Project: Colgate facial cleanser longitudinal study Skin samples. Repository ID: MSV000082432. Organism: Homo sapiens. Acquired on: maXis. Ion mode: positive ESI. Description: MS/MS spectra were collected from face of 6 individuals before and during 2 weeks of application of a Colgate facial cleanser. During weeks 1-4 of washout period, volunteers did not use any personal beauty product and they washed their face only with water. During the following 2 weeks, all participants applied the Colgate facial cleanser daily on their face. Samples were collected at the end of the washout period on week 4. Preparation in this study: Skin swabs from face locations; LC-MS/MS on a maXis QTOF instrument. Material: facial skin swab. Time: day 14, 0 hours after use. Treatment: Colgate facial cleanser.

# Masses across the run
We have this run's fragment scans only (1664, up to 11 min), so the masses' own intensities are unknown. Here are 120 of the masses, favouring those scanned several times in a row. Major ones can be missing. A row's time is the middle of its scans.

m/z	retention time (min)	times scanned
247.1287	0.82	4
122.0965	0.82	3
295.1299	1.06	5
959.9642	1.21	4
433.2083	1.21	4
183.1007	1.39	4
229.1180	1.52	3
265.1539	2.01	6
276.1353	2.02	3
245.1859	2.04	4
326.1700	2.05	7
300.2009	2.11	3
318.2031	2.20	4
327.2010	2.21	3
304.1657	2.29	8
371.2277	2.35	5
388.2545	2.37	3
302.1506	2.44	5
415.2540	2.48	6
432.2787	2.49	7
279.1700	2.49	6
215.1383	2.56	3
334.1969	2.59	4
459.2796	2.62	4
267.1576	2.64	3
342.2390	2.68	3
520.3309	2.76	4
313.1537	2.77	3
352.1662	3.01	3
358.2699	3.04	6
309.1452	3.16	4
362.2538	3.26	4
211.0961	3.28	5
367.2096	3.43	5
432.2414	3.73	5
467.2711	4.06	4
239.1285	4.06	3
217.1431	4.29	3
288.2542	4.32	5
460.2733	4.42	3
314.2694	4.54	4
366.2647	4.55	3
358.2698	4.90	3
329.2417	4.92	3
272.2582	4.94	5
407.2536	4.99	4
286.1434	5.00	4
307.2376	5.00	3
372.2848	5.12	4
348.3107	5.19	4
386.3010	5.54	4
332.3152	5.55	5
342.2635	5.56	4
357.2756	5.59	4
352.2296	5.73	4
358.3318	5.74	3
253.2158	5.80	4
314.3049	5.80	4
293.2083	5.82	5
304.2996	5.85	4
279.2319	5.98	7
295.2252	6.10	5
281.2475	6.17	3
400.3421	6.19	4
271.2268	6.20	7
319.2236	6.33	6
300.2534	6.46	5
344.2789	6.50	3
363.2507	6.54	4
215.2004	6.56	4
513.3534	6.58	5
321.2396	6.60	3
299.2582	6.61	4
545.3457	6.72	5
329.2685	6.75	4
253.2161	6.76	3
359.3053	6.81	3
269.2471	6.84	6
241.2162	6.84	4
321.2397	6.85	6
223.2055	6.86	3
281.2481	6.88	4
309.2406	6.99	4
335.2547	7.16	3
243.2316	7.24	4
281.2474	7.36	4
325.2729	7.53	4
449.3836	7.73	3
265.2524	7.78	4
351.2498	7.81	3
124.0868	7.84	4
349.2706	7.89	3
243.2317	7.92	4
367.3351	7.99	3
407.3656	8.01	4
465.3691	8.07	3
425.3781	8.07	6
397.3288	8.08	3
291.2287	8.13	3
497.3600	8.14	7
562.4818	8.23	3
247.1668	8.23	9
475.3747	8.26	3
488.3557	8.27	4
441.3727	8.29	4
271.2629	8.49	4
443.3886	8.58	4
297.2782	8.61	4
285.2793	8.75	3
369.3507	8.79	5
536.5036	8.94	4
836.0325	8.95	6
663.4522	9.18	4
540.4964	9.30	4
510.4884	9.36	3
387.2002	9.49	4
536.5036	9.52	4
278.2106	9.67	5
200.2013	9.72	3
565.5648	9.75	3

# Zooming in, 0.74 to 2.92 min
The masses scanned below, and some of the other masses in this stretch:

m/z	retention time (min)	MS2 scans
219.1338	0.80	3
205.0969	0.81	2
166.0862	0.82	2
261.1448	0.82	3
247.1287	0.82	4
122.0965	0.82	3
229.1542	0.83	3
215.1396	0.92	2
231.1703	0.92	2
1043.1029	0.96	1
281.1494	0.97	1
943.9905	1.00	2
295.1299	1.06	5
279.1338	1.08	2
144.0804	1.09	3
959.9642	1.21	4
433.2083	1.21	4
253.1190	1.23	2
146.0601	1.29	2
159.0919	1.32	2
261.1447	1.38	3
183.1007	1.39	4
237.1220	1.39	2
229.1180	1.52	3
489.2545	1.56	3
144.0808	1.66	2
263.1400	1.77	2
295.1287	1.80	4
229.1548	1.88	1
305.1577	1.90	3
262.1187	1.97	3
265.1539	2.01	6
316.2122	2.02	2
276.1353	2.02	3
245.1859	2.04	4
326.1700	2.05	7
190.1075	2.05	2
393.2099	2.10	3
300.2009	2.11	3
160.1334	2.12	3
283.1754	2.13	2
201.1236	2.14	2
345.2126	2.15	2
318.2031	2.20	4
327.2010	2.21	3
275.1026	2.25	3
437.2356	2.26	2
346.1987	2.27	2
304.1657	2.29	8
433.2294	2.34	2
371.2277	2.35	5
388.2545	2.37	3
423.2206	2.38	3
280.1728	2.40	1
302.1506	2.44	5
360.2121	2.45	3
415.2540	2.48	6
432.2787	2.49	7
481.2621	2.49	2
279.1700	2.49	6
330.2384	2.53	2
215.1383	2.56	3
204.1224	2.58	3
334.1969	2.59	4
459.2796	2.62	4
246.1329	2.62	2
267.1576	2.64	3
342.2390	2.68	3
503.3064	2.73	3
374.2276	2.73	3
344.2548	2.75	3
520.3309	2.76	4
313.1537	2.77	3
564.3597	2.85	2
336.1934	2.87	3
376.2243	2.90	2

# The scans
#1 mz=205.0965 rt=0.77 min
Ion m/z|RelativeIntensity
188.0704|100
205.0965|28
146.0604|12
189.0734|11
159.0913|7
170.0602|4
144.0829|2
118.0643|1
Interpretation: Neutral formula C11H12N2O2 ([M+H]+); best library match Tryptophan, SMILES NC(Cc1c[nH]c2ccccc12)C(=O)O. Could also be O=C(O)CNCc1c[nH]c2ccccc12.
Peak assignments: m/z 118.0643 C8H8N+ (C3H5NO2 lost); m/z 146.0604 C9H8NO+ (C2H5NO lost); m/z 159.0913 C10H11N2+ (CH2O2 lost); m/z 170.0602 C11H8NO+ (H2O + NH3 lost); m/z 188.0704 C11H10NO2+ (NH3 lost); m/z 205.0965 C11H13N2O2+ (precursor)

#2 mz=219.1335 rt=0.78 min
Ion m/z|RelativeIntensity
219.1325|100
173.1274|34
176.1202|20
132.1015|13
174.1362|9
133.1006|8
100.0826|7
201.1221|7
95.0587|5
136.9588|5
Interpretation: Ion C9H19N2O4+, likely [M+H]+ of C9H18N2O4; structure open. Confidence 0.95.
Peak assignments: m/z 132.1015 C6H14NO2+ (C3H5NO2 lost); m/z 173.1274 C8H17N2O2+ (CH2O2 lost); m/z 201.1221 C9H17N2O3+ (H2O lost); m/z 219.1325 C9H19N2O4+ (precursor)
Structure candidates for C9H18N2O4 [M+H]+, most likely first: Serylleucine, CC(C)CC(NC(=O)C(N)CO)C(=O)O, p=6%; CC(C)CC(NC(=O)C(O)CN)C(=O)O, p=5%; Ser-Ile, CCC(C)C(NC(=O)C(N)CO)C(=O)O, p=3%; other, p=86%

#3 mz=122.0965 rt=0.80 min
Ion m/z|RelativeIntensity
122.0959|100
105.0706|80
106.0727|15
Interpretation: Ion formula C8H12N+; adduct and structure open. Confidence 1.00.
Peak assignments: m/z 105.0706 C8H9+ (NH3 lost); m/z 122.0959 C8H12N+ (precursor)

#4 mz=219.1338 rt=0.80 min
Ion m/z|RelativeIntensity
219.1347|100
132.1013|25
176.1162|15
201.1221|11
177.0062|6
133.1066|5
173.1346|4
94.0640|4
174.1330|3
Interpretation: Ion formula C9H19N2O4+; adduct and structure open. Confidence 0.99.
Peak assignments: m/z 94.0640 C6H8N+; m/z 132.1013 C6H14NO2+ (C3H5NO2 lost); m/z 201.1221 C9H17N2O3+ (H2O lost); m/z 219.1347 C9H19N2O4+ (precursor)

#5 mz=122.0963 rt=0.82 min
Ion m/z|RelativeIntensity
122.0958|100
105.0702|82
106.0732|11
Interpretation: Ion formula C8H12N+; adduct and structure open. Confidence 0.92.
Peak assignments: m/z 105.0702 C8H9+ (NH3 lost); m/z 122.0958 C8H12N+ (precursor)

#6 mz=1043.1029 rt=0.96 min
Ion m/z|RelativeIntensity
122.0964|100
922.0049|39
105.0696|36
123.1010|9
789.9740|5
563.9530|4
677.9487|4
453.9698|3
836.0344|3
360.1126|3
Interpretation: By mass alone: 122.0964 C8H12N+, 105.0696 C8H9+.

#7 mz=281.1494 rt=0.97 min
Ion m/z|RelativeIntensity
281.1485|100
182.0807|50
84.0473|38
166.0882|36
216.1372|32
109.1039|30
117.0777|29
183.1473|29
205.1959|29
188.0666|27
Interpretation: No confident match or formula.

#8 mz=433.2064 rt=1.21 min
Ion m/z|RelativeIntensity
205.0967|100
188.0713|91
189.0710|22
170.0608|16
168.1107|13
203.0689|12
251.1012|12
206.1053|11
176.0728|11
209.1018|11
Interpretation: Ion C21H29N4O6+, likely [M+H]+ of C21H28N4O6; structure open. Confidence 0.91.
Peak assignments: m/z 170.0608 C11H8NO+; m/z 188.0713 C11H10NO2+; m/z 189.0710 C15H9+; m/z 203.0689 C12H11O3+; m/z 205.0967 C11H13N2O2+; m/z 251.1012 C12H15N2O4+

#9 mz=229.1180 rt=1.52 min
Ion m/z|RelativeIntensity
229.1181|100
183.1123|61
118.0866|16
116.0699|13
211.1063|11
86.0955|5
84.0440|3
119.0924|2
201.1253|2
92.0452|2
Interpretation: Level 3: C10H16N2O4 | [M+H]+ | Pyroglutamylvaline or isomer | CC(C)C(NC(=O)C1CCC(=O)N1)C(=O)O.
Peak assignments: m/z 84.0440 C4H6NO+; m/z 86.0955 C5H12N+; m/z 116.0699 C5H10NO2+; m/z 118.0866 C5H12NO2+; m/z 183.1123 C9H15N2O2+ (CH2O2 lost); m/z 211.1063 C10H15N2O3+ (H2O lost); m/z 229.1181 C10H17N2O4+ (precursor)

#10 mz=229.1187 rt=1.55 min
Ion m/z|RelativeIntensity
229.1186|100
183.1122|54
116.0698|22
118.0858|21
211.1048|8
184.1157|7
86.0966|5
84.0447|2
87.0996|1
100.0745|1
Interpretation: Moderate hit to Pyroglutamylvaline, CC(C)C(NC(=O)C1CCC(=O)N1)C(=O)O; C10H16N2O4 as [M+H]+. The formula is firmer than the structure.
Peak assignments: m/z 84.0447 C4H6NO+; m/z 86.0966 C5H12N+; m/z 100.0745 C5H10NO+; m/z 116.0698 C5H10NO2+; m/z 118.0858 C5H12NO2+; m/z 183.1122 C9H15N2O2+ (CH2O2 lost); m/z 229.1186 C10H17N2O4+ (precursor)

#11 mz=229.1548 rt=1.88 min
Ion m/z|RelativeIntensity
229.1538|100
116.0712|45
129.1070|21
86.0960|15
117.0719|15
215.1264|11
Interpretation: Ion C11H21N2O3+, likely [M+H]+ of C11H20N2O3; structure open. Confidence 0.91.
Peak assignments: m/z 86.0960 C5H12N+; m/z 116.0712 C5H10NO2+; m/z 229.1538 C11H21N2O3+ (precursor)
Structure candidates for C11H20N2O3 [M+H]+, most likely first: H-Ile-Pro-OH, CCC(C)C(N)C(=O)N1CCCC1C(=O)O, p=29%; other, p=71%

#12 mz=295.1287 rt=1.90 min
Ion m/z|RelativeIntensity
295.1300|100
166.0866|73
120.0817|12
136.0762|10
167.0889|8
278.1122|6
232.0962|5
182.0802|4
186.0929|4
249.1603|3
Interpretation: Formula C14H18N2O5, ion [M+H]+. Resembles Glutamylphenylalanine (NC(CCC(=O)NC(Cc1ccccc1)C(=O)O)C(=O)O) but not peak for peak; possibly an isomer.
Peak assignments: m/z 120.0817 C8H10N+; m/z 166.0866 C9H12NO2+; m/z 232.0962 C13H14NO3+ (CH5NO2 lost); m/z 295.1300 C14H19N2O5+ (precursor)

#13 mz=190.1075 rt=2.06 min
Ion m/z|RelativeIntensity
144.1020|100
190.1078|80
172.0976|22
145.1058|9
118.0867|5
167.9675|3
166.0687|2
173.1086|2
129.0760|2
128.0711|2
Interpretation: Ion formula C8H16NO4+; adduct and structure open. Confidence 1.00.
Peak assignments: m/z 118.0867 C5H12NO2+ (C3H4O2 lost); m/z 144.1020 C7H14NO2+ (CH2O2 lost); m/z 172.0976 C8H14NO3+ (H2O lost); m/z 190.1078 C8H16NO4+ (precursor)

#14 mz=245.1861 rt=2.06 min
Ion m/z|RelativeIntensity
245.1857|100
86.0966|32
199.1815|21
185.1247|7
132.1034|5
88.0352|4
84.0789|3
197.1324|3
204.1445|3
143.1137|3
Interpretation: Ion C12H25N2O3+, likely [M+H]+ of C12H24N2O3; structure open. Confidence 0.97.
Peak assignments: m/z 86.0966 C5H12N+; m/z 199.1815 C11H23N2O+ (CH2O2 lost); m/z 245.1857 C12H25N2O3+ (precursor)
Structure candidates for C12H24N2O3 [M+H]+, most likely first: H-Leu-Ile-OH, CCC(C)C(NC(=O)C(N)CC(C)C)C(=O)O, p=12%; 2-(2-aminohexanoylamino)-4-methylpentanoic acid, CCCCC(N)C(=O)NC(CC(C)C)C(=O)O, p=6%; other, p=82%

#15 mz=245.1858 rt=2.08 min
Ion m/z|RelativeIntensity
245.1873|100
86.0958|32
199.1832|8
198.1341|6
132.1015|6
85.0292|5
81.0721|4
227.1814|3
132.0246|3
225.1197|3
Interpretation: Ion C12H25N2O3+, likely [M+H]+ of C12H24N2O3; structure open. Confidence 0.93.
Peak assignments: m/z 85.0292 C4H5O2+; m/z 86.0958 C5H12N+; m/z 132.1015 C6H14NO2+; m/z 245.1873 C12H25N2O3+ (precursor)
Structure candidates for C12H24N2O3 [M+H]+, most likely first: Leucylleucine, CC(C)CC(N)C(=O)NC(CC(C)C)C(=O)O, p=25%; H-Leu-Ile-OH, CCC(C)C(NC(=O)C(N)CC(C)C)C(=O)O, p=9%; other, p=66%

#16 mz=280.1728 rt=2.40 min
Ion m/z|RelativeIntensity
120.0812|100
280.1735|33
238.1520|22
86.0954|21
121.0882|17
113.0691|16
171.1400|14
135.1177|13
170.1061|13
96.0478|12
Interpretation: Ion C15H23N2O3+, likely [M+H]+ of C15H22N2O3; structure open. The selected precursor is its M+1 isotope peak. Confidence 0.80.

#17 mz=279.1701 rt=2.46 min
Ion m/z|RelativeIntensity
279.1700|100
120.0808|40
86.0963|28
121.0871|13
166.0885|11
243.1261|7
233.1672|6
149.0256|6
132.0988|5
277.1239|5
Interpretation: Ion C15H23N2O3+, likely [M+H]+ of C15H22N2O3; structure open. Confidence 0.91.
Peak assignments: m/z 86.0963 C5H12N+; m/z 120.0808 C8H10N+; m/z 279.1700 C15H23N2O3+ (precursor)
Structure candidates for C15H22N2O3 [M+H]+, most likely first: H-Leu-Phe-OH, CC(C)CC(N)C(=O)NC(Cc1ccccc1)C(=O)O, p=20%; H-Ile-Phe, CCC(C)C(N)C(=O)NC(Cc1ccccc1)C(=O)O, p=7%; other, p=73%

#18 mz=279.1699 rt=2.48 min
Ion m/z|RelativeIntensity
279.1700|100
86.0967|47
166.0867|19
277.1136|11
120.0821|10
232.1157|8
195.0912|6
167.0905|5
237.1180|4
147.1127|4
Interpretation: Ion C15H23N2O3+, likely [M+H]+ of C15H22N2O3; structure open. Confidence 0.94.
Peak assignments: m/z 86.0967 C5H12N+; m/z 147.1127 C6H15N2O2+; m/z 166.0867 C9H12NO2+; m/z 195.0912 C13H11N2+; m/z 279.1700 C15H23N2O3+ (precursor)
Structure candidates for C15H22N2O3 [M+H]+, most likely first: H-Leu-Phe-OH, CC(C)CC(N)C(=O)NC(Cc1ccccc1)C(=O)O, p=14%; H-Ile-Phe, CCC(C)C(N)C(=O)NC(Cc1ccccc1)C(=O)O, p=6%; other, p=80%

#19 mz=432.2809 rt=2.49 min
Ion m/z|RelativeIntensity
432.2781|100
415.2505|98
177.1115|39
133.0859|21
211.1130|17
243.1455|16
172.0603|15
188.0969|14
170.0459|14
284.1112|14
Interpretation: Likely Nonaethylene glycol, OCCOCCOCCOCCOCCOCCOCCOCCOCCO (C18H38O10, [M+NH4]+). A better scan would help confirm this. Confidence 0.76.
Peak assignments: m/z 133.0859 C6H13O3+; m/z 170.0459 C7H8NO4+; m/z 172.0603 C7H10NO4+; m/z 177.1115 C8H17O4+; m/z 211.1130 C15H15O+; m/z 415.2505 C18H39O10+ (NH3 lost); m/z 432.2781 C18H42NO10+ (precursor)
Structure candidates for C18H38O10 [M+NH4]+, most likely first: Nonaethylene glycol, OCCOCCOCCOCCOCCOCCOCCOCCOCCO, p=76%; other, p=24%

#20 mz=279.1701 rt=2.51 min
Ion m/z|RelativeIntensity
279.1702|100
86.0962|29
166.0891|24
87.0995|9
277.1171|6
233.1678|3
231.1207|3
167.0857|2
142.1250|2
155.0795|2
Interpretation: Ion C15H23N2O3+, likely [M+H]+ of C15H22N2O3; structure open.

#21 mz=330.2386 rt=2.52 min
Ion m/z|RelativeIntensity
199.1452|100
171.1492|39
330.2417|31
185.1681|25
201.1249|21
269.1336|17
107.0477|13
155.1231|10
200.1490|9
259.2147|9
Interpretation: Tentative composition C16H32N3O4+. Confidence 0.60.
Peak assignments: m/z 171.1492 C9H19N2O+; m/z 199.1452 C10H19N2O2+; m/z 330.2417 C16H32N3O4+ (precursor)

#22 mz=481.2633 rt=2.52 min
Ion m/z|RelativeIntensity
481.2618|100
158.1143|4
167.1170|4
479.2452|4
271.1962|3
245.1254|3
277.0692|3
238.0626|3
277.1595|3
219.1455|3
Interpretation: Tentative composition C20H42NaO11+. This ion alone may not settle the call.

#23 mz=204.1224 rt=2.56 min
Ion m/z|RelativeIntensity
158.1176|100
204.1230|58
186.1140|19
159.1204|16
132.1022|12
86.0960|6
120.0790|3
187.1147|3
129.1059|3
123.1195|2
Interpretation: Ion formula C9H18NO4+; adduct and structure open. A better scan would help confirm this. Confidence 0.97.
Peak assignments: m/z 86.0960 C5H12N+; m/z 132.1022 C6H14NO2+ (C3H4O2 lost); m/z 158.1176 C8H16NO2+ (CH2O2 lost); m/z 204.1230 C9H18NO4+ (precursor)

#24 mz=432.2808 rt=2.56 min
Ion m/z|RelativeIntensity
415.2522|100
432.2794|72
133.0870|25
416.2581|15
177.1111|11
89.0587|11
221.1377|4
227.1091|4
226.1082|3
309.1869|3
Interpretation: Likely Nonaethylene glycol, OCCOCCOCCOCCOCCOCCOCCOCCOCCO (C18H38O10, [M+NH4]+). Confidence 0.85.
Peak assignments: m/z 89.0587 C4H9O2+; m/z 133.0870 C6H13O3+; m/z 177.1111 C8H17O4+; m/z 221.1377 C10H21O5+; m/z 415.2522 C18H39O10+ (NH3 lost); m/z 432.2794 C18H42NO10+ (precursor)
Structure candidates for C18H38O10 [M+NH4]+, most likely first: Nonaethylene glycol, OCCOCCOCCOCCOCCOCCOCCOCCOCCO, p=85%; other, p=15%

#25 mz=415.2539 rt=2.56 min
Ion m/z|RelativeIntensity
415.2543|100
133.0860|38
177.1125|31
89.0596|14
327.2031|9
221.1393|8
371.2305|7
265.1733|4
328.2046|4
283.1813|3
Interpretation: Elutes with scan 19, and the two masses fit one molecule, C18H38O10, as [M+NH4]+ there and [M+H]+ here. Likely Nonaethylene glycol, OCCOCCOCCOCCOCCOCCOCCOCCOCCO (C18H38O10, [M+H]+). Confidence 0.83. Class: Organooxygen compounds.
Peak assignments: m/z 89.0596 C4H9O2+; m/z 133.0860 C6H13O3+; m/z 177.1125 C8H17O4+; m/z 221.1393 C10H21O5+; m/z 327.2031 C14H31O8+ (C4H8O2 lost); m/z 415.2543 C18H39O10+ (precursor)
Structure candidates for C18H38O10 [M+H]+, most likely first: Nonaethylene glycol, OCCOCCOCCOCCOCCOCCOCCOCCOCCO, p=83%; OCCOCCOCCOCC(COCCO)COCCOCCOCCO, p=6%; other, p=11%

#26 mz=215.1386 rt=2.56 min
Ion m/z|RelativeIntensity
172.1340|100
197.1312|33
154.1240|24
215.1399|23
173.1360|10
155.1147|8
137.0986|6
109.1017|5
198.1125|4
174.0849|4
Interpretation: Ion C10H19N2O3+, likely [M+H]+ of C10H18N2O3; structure open. A better scan would help confirm this. Confidence 0.92.
Peak assignments: m/z 109.1017 C8H13+; m/z 172.1340 C9H18NO2+ (HNCO lost); m/z 198.1125 C10H16NO3+ (NH3 lost); m/z 215.1399 C10H19N2O3+ (precursor)
Structure candidates for C10H18N2O3 [M+H]+, most likely first: Dethiobiotin, CC1NC(=O)NC1CCCCCC(=O)O, p=23%; other, p=77%

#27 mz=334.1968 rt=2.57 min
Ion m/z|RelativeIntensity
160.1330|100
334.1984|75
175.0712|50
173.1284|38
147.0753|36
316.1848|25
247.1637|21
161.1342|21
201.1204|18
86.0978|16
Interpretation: Ion C14H28N3O6+, likely [M+H]+ of C14H27N3O6; structure open. Confidence 0.94. Class: Polypeptides.
Peak assignments: m/z 147.0753 C5H11N2O3+; m/z 160.1330 C8H18NO2+; m/z 173.1284 C8H17N2O2+; m/z 175.0712 C6H11N2O4+; m/z 247.1637 C11H23N2O4+ (C3H5NO2 lost); m/z 316.1848 C14H26N3O5+ (H2O lost); m/z 334.1984 C14H28N3O6+ (precursor)
Structure candidates for C14H27N3O6 [M+H]+, most likely first: CCOC(=O)C(CC(C)C)NC(=O)C(CO)NC(=O)C(N)CO (in silico), p=12%; other, p=88%

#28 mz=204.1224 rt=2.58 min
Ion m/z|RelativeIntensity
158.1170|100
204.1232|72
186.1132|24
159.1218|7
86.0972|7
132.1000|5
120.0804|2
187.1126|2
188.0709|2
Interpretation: Ion formula C9H18NO4+; adduct and structure open. Confidence 0.92.
Peak assignments: m/z 86.0972 C5H12N+; m/z 158.1170 C8H16NO2+ (CH2O2 lost); m/z 186.1132 C9H16NO3+ (H2O lost); m/z 204.1232 C9H18NO4+ (precursor)

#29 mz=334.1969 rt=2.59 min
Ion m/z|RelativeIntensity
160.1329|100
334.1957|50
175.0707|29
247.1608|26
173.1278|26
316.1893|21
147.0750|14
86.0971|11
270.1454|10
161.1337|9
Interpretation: Ion C14H28N3O6+, likely [M+H]+ of C14H27N3O6; structure open. Confidence 0.96.
Peak assignments: m/z 86.0971 C5H12N+; m/z 147.0750 C5H11N2O3+; m/z 160.1329 C8H18NO2+; m/z 173.1278 C8H17N2O2+; m/z 175.0707 C6H11N2O4+; m/z 270.1454 C12H20N3O4+; m/z 334.1957 C14H28N3O6+ (precursor)
Structure candidates for C14H27N3O6 [M+H]+, most likely first: CCOC(=O)C(CC(C)C)NC(=O)C(CO)NC(=O)C(N)CO (in silico), p=12%; other, p=88%

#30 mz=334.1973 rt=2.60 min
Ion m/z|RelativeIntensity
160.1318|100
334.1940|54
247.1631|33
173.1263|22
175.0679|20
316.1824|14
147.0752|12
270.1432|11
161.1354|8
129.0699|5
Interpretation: Ion C14H28N3O6+, likely [M+H]+ of C14H27N3O6; structure open. Confidence 0.96. Class: Polypeptides.
Peak assignments: m/z 129.0699 C10H9+; m/z 147.0752 C5H11N2O3+; m/z 160.1318 C8H18NO2+; m/z 247.1631 C11H23N2O4+ (C3H5NO2 lost); m/z 270.1432 C12H20N3O4+; m/z 334.1940 C14H28N3O6+ (precursor)
Structure candidates for C14H27N3O6 [M+H]+, most likely first: CCOC(=O)C(CC(C)C)NC(=O)C(CO)NC(=O)C(N)CO (in silico), p=12%; other, p=88%

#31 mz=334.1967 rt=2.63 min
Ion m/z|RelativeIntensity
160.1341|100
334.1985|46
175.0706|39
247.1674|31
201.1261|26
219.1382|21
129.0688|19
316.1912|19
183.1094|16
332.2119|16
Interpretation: Ion C14H28N3O6+, likely [M+H]+ of C14H27N3O6; structure open. A better scan would help confirm this. Confidence 0.93.
Peak assignments: m/z 129.0688 C10H9+; m/z 160.1341 C8H18NO2+; m/z 175.0706 C6H11N2O4+; m/z 334.1985 C14H28N3O6+ (precursor)
Structure candidates for C14H27N3O6 [M+H]+, most likely first: CCOC(=O)C(CC(C)C)NC(=O)C(CO)NC(=O)C(N)CO (in silico), p=11%; other, p=89%

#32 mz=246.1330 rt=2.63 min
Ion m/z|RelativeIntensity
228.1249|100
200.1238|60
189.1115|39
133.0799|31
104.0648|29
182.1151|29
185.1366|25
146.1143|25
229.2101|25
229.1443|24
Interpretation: Ion C11H20NO5+, likely [M+H]+ of C11H19NO5; structure open.

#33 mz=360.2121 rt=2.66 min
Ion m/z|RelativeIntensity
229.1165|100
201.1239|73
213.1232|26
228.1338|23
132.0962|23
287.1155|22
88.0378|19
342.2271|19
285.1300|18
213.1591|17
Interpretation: Tentative composition C16H30N3O6+. Confidence 0.60.
Peak assignments: m/z 201.1239 C9H17N2O3+; m/z 213.1232 C10H17N2O3+; m/z 213.1591 C11H21N2O2+; m/z 228.1338 C10H18N3O3+; m/z 229.1165 C10H17N2O4+

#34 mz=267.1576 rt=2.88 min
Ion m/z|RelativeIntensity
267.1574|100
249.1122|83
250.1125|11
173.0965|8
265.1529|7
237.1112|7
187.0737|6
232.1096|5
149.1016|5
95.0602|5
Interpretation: Tentative composition C15H23O4+. A better scan would help confirm this.

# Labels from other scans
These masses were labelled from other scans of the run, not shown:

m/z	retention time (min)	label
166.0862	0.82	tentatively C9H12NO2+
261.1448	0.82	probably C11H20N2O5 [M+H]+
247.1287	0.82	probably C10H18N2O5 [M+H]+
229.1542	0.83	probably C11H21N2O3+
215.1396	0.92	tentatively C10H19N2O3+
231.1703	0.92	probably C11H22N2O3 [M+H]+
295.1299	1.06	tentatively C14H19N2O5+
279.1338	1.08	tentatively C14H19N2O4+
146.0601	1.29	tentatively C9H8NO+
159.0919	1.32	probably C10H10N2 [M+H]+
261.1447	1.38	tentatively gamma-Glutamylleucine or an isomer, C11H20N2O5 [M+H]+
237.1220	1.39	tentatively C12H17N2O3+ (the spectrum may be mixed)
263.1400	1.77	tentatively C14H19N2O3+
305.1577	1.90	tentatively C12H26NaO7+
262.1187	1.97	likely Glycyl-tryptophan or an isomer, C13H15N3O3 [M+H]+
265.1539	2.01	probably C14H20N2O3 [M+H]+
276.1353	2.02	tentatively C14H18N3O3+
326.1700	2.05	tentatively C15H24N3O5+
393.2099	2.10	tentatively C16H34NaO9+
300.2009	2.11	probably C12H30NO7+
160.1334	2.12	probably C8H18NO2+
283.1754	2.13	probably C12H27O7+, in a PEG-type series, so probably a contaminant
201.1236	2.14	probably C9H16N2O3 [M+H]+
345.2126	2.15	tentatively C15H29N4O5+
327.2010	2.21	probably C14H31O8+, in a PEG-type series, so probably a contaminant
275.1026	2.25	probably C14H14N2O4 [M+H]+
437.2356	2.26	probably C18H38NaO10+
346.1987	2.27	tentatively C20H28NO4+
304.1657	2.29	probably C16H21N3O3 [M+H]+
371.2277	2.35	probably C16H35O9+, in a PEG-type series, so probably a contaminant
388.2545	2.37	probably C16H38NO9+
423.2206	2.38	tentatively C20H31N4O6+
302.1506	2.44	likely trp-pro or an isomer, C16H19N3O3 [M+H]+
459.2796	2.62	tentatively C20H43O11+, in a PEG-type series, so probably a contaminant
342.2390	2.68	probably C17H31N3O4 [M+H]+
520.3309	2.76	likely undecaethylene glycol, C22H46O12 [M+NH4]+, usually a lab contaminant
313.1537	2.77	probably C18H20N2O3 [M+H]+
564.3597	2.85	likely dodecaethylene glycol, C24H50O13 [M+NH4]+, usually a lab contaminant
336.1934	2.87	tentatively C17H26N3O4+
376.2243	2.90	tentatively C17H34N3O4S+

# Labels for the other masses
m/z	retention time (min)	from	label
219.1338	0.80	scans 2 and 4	probably C9H18N2O4 [M+H]+
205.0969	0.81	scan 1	putatively Tryptophan or an isomer, C11H12N2O2 [M+H]+
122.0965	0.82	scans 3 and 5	C8H12N+
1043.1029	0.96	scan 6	no label
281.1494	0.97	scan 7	no label
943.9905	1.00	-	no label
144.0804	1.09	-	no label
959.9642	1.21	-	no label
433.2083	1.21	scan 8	probably C21H28N4O6 [M+H]+
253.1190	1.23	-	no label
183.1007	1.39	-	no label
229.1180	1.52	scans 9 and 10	tentatively Pyroglutamylvaline or an isomer, C10H16N2O4 [M+H]+
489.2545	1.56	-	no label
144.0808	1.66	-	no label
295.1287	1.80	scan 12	tentatively Glutamylphenylalanine or an isomer, C14H18N2O5 [M+H]+
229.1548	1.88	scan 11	probably C11H20N2O3 [M+H]+
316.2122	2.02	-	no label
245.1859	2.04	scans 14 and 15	probably C12H24N2O3 [M+H]+
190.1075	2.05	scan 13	C8H16NO4+
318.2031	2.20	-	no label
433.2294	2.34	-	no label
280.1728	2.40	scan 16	perhaps an isotope peak of C15H23N2O3+
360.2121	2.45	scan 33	tentatively C16H30N3O6+
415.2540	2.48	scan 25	likely Nonaethylene glycol, C18H38O10 [M+H]+, usually a lab contaminant
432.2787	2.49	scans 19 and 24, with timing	probably [M+NH4]+ of the molecule that gives 415.2540 (likely Nonaethylene glycol), usually a lab contaminant
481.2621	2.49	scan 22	tentatively C20H42NaO11+
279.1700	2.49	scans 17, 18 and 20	probably C15H22N2O3 [M+H]+
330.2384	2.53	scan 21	tentatively C16H32N3O4+
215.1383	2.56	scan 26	probably C10H18N2O3 [M+H]+
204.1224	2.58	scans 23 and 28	probably C9H18NO4+
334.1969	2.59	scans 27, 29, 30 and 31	probably C14H27N3O6 [M+H]+
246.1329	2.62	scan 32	probably C11H19NO5 [M+H]+
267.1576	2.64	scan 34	tentatively C15H23O4+
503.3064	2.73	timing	probably [M+H]+ of the molecule that gives 520.3309 (likely undecaethylene glycol), usually a lab contaminant
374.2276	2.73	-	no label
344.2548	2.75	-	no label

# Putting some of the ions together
- At 2.48 min, 2 masses probably come from one molecule, likely Nonaethylene glycol (C18H38O10), usually a lab contaminant: 415.2540 [M+H]+ and 432.2787 [M+NH4]+.
- At 2.76 min, 2 masses probably come from one molecule, likely undecaethylene glycol (C22H46O12), usually a lab contaminant: 520.3309 [M+NH4]+ and 503.3064 [M+H]+.